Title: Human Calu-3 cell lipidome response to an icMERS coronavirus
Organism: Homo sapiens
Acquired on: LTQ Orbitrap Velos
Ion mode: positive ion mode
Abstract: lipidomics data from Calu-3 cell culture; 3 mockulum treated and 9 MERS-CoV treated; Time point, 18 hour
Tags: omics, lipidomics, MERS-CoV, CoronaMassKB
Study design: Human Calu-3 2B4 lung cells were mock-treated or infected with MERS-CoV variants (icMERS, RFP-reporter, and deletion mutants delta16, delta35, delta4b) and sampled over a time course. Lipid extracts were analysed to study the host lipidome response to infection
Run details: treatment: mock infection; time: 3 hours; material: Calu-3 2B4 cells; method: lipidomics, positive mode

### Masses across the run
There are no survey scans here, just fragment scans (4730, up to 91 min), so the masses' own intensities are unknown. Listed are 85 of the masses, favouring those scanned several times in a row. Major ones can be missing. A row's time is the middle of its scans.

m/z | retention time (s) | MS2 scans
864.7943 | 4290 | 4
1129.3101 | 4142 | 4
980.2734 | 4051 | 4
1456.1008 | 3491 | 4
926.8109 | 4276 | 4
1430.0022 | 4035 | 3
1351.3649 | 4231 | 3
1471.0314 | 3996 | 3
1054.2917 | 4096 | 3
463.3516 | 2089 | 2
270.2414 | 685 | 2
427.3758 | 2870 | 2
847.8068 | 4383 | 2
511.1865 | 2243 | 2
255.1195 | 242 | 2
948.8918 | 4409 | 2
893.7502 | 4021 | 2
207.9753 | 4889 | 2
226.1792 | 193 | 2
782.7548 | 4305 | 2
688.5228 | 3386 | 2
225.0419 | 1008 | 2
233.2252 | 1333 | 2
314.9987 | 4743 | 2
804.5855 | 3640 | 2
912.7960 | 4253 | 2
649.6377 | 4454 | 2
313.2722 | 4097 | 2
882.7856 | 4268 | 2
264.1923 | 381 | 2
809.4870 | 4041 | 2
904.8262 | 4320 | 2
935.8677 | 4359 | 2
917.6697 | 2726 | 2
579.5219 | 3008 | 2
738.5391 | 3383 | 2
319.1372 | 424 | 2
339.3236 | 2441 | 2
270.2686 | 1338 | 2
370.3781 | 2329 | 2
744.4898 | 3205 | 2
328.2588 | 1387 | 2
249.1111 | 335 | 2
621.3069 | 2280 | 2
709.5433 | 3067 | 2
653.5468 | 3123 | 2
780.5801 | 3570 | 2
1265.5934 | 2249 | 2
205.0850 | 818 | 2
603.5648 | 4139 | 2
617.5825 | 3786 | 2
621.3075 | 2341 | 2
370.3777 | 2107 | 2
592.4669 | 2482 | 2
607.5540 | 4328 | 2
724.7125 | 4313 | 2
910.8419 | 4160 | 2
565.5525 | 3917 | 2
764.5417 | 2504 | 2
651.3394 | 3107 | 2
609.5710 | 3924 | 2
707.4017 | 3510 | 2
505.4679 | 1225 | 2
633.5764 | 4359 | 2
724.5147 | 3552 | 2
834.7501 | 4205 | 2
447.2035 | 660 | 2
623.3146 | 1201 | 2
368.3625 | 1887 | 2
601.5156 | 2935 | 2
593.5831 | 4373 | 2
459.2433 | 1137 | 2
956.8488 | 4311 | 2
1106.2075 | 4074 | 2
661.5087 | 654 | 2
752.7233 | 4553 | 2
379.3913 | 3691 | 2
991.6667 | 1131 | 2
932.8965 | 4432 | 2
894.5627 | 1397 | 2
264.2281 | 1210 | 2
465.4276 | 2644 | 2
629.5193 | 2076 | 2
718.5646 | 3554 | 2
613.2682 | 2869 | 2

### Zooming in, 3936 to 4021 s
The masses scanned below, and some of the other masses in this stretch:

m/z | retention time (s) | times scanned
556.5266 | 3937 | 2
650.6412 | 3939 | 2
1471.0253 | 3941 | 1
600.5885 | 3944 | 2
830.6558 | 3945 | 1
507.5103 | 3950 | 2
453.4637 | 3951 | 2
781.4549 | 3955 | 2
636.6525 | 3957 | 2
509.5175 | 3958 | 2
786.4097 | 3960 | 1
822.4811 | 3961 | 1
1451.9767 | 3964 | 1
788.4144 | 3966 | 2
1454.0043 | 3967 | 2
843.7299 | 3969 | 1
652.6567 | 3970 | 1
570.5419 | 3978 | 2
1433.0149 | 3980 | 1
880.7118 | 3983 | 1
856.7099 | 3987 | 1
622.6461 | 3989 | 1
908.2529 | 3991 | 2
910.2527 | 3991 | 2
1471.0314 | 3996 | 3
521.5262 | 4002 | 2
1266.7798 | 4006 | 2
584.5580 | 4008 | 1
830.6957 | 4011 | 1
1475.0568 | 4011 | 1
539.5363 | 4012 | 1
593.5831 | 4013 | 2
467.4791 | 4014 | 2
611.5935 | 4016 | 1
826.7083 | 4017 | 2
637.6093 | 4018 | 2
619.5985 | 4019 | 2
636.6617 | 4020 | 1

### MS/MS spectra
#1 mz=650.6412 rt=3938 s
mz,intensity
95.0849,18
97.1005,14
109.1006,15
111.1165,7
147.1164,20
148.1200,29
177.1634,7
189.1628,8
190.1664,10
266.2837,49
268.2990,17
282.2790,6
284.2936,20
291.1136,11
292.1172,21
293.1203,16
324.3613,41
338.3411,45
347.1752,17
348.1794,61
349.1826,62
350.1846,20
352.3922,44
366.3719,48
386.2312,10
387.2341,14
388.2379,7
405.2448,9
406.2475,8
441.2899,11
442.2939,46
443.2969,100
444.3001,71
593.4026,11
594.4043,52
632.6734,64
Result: Best ion formula, uncertain: C42H84NO3+.

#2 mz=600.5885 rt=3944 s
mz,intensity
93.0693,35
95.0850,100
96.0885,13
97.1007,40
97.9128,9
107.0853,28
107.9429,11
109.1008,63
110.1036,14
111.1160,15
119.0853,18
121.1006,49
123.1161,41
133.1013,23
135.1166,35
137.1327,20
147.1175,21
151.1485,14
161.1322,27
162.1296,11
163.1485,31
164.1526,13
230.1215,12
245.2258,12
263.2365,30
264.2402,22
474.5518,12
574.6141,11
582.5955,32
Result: Best ion formula, uncertain: C37H78NO4+. A better scan would help confirm this.
Peak assignments:
  93.0693: C7H9+
  95.0850: C7H11+
  97.1007: C7H13+
  107.0853: C8H11+
  109.1008: C8H13+
  111.1160: C8H15+
  119.0853: C9H11+
  121.1006: C9H13+
  123.1161: C9H15+
  133.1013: C10H13+
  135.1166: C10H15+
  137.1327: C10H17+
  147.1175: C11H15+
  151.1485: C11H19+
  161.1322: C12H17+
  163.1485: C12H19+
  245.2258: C18H29+
  263.2365: C18H31O+

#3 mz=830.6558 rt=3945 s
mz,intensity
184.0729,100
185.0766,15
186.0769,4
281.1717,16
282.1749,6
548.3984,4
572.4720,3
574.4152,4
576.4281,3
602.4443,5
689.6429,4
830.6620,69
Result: Lipid: PC 39:1 (C47H92NO8P, [M+H]+). Sum composition; the individual chains are not resolved.
Peak assignments:
  184.0729: C5H15NO4P+
  689.6429: C45H85O4+
  830.6620: C47H93NO8P+ precursor

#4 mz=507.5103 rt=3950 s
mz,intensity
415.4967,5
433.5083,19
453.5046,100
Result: Best ion formula, uncertain: C34H67O2+. A better scan would help confirm this.

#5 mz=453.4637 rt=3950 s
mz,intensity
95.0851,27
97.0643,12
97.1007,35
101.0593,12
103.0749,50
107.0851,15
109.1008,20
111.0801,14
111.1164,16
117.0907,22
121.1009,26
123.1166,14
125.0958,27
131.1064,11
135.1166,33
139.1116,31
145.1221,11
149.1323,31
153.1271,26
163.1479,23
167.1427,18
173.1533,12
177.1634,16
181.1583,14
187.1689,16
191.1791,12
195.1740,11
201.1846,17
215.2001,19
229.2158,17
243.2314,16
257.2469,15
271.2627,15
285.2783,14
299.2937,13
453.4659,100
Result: Tentatively methyl nonacosanoate, CCCCCCCCCCCCCCCCCCCCCCCCCCCCC(=O)OC or a related isomer (C30H60O2, [M+H]+). Class: Fatty Acyls.
Ranked candidates for C30H60O2 [M+H]+:
  methyl nonacosanoate, CCCCCCCCCCCCCCCCCCCCCCCCCCCCC(=O)OC 0.37
  ethyl octacosanoate, CCCCCCCCCCCCCCCCCCCCCCCCCCCC(=O)OCC 0.06
  Octyl docosanoate, CCCCCCCCCCCCCCCCCCCCCC(=O)OCCCCCCCC 0.04
  none of these 0.53
Peak assignments:
  95.0851: C7H11+
  97.0643: C6H9O+
  97.1007: C7H13+
  101.0593: C5H9O2+
  103.0749: C5H11O2+
  107.0851: C8H11+
  109.1008: C8H13+
  111.0801: C7H11O+
  111.1164: C8H15+
  117.0907: C6H13O2+
  121.1009: C9H13+
  123.1166: C9H15+
  125.0958: C8H13O+
  131.1064: C7H15O2+
  135.1166: C10H15+
  139.1116: C9H15O+
  145.1221: C8H17O2+
  149.1323: C11H17+
  153.1271: C10H17O+
  163.1479: C12H19+
  167.1427: C11H19O+
  173.1533: C10H21O2+
  177.1634: C13H21+
  181.1583: C12H21O+
  187.1689: C11H23O2+
  191.1791: C14H23+
  195.1740: C13H23O+
  201.1846: C12H25O2+
  215.2001: C13H27O2+
  229.2158: C14H29O2+
  243.2314: C15H31O2+
  257.2469: C16H33O2+
  271.2627: C17H35O2+
  285.2783: C18H37O2+
  299.2937: C19H39O2+
  453.4659: C30H61O2+ precursor

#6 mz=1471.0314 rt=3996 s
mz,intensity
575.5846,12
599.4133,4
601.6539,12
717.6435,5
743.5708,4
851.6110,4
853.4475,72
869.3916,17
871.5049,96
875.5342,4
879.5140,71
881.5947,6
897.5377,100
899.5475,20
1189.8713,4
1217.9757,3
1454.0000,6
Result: Best ion formula, uncertain: C81H150NO17P2+. Much of the strong signal is not assigned to this ion.

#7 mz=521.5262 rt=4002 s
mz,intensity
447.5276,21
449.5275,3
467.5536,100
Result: Best ion formula, uncertain: C35H69O2+. This ion alone may not settle the call. Much of the strong signal is not assigned to this ion.

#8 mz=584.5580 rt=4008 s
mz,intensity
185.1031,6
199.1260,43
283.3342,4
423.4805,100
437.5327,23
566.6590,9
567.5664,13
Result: Best ion formula, uncertain: C36H74NO4+.

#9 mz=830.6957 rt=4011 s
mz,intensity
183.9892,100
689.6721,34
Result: Best ion formula, uncertain: C48H97NO7P+. A better scan would help confirm this.

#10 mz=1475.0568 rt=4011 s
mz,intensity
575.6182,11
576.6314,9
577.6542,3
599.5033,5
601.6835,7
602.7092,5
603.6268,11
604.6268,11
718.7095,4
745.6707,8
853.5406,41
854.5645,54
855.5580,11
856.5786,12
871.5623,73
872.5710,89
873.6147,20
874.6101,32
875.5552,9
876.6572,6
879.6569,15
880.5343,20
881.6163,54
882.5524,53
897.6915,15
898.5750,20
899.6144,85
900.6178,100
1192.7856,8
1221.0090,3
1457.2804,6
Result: Best ion formula, uncertain: C81H152NO17P2+. The selected precursor is its M+2 isotope peak.

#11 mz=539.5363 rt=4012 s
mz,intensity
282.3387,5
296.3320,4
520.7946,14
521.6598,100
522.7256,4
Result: Likely inorganic or metal-containing ion.

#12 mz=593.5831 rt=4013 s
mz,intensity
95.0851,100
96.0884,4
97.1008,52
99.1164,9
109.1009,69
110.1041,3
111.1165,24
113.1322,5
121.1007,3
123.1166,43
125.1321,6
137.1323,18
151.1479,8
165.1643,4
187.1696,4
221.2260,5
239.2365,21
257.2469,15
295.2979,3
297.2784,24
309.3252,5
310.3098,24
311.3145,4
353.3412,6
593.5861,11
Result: Best ion formula, uncertain: C39H77O3+. A better scan would help confirm this.
Peak assignments:
  95.0851: C7H11+
  97.1008: C7H13+
  99.1164: C7H15+
  109.1009: C8H13+
  111.1165: C8H15+
  113.1322: C8H17+
  123.1166: C9H15+
  125.1321: C9H17+
  137.1323: C10H17+
  151.1479: C11H19+
  221.2260: C16H29+
  239.2365: C16H31O+
  257.2469: C16H33O2+
  297.2784: C19H37O2+
  353.3412: C23H45O2+
  593.5861: C39H77O3+ precursor

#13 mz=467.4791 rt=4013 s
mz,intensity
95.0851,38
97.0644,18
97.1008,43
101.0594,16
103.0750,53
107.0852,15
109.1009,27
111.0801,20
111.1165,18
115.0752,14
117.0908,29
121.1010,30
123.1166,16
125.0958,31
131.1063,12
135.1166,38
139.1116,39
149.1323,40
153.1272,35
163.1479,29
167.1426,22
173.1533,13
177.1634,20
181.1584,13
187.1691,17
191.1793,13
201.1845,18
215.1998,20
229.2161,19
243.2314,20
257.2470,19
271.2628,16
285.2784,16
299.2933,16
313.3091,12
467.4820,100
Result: C31H63O2+; most likely C31H62O2 as [M+H]+. No structure assigned. Class: Fatty Acyls.
Ranked candidates for C31H62O2 [M+H]+:
  Methyl triacontanoate, CCCCCCCCCCCCCCCCCCCCCCCCCCCCCC(=O)OC 0.12
  none of these 0.88
Peak assignments:
  95.0851: C7H11+
  97.0644: C6H9O+
  97.1008: C7H13+
  101.0594: C5H9O2+
  103.0750: C5H11O2+
  107.0852: C8H11+
  109.1009: C8H13+
  111.0801: C7H11O+
  111.1165: C8H15+
  115.0752: C6H11O2+
  117.0908: C6H13O2+
  121.1010: C9H13+
  123.1166: C9H15+
  125.0958: C8H13O+
  131.1063: C7H15O2+
  135.1166: C10H15+
  139.1116: C9H15O+
  149.1323: C11H17+
  153.1272: C10H17O+
  163.1479: C12H19+
  167.1426: C11H19O+
  173.1533: C10H21O2+
  177.1634: C13H21+
  181.1584: C12H21O+
  187.1691: C11H23O2+
  191.1793: C14H23+
  201.1845: C12H25O2+
  215.1998: C13H27O2+
  229.2161: C14H29O2+
  243.2314: C15H31O2+
  257.2470: C16H33O2+
  271.2628: C17H35O2+
  285.2784: C18H37O2+
  299.2933: C19H39O2+
  313.3091: C20H41O2+
  467.4820: C31H63O2+ precursor

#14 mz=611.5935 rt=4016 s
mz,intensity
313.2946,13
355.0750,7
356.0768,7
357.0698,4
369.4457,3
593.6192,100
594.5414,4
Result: Best ion formula, uncertain: C39H79O4+. A better scan would help confirm this. Much of the strong signal is not assigned to this ion.

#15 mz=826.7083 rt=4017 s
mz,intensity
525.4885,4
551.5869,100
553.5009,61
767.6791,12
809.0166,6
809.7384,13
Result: Ion formula C49H96NO8+; adduct and structure open. A better scan would help confirm this.

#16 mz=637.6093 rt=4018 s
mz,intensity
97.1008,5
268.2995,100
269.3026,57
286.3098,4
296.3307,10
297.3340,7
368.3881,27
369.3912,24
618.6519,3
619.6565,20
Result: Likely inorganic or metal-containing ion. A better scan would help confirm this.

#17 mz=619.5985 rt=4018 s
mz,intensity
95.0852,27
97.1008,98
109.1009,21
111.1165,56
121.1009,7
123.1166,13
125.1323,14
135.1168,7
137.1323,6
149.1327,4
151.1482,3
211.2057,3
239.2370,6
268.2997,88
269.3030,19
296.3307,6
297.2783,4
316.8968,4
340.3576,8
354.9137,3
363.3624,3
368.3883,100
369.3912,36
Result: Small ions: 137.1323 C10H17+, 135.1168 C10H15+, 125.1323 C9H17+, 123.1166 C9H15+, 121.1009 C9H13+, 111.1165 C8H15+, 109.1009 C8H13+, 97.1008 C7H13+, 95.0852 C7H11+.

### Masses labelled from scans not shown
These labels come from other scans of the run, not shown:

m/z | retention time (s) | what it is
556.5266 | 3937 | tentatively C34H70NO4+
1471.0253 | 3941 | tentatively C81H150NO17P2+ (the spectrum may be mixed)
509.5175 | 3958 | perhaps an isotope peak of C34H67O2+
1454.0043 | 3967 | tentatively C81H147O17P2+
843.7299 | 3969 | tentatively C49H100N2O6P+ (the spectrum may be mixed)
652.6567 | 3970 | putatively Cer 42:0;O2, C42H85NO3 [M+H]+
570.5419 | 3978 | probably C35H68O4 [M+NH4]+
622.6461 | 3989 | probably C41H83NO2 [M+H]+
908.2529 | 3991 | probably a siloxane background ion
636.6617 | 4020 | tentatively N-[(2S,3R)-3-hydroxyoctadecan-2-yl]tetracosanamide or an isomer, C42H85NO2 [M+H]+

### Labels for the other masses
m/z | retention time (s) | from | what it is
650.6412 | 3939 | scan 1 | tentatively C42H84NO3+
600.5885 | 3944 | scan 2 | tentatively C37H78NO4+
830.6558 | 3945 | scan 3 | PC 39:1, C47H92NO8P [M+H]+
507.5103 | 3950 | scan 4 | tentatively C34H67O2+
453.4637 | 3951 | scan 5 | tentatively methyl nonacosanoate or an isomer, C30H60O2 [M+H]+
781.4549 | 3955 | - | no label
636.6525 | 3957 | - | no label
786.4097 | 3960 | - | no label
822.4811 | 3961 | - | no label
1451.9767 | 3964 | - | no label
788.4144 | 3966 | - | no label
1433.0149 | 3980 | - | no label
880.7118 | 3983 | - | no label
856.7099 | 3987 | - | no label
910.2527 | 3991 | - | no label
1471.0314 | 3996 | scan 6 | tentatively C81H150NO17P2+ (the spectrum may be mixed)
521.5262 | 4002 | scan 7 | tentatively C35H69O2+ (the spectrum may be mixed)
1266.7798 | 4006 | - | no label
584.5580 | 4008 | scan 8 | tentatively C36H74NO4+
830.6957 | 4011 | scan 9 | tentatively C48H97NO7P+
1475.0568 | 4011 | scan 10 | perhaps an isotope peak of C81H152NO17P2+
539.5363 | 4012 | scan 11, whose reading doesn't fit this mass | no label
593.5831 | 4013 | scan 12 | tentatively C39H77O3+
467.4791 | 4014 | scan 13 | probably C31H62O2 [M+H]+
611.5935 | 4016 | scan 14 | tentatively C39H79O4+ (the spectrum may be mixed)
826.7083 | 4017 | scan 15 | probably C49H96NO8+
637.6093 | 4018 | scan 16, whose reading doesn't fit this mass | no label
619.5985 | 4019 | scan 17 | no label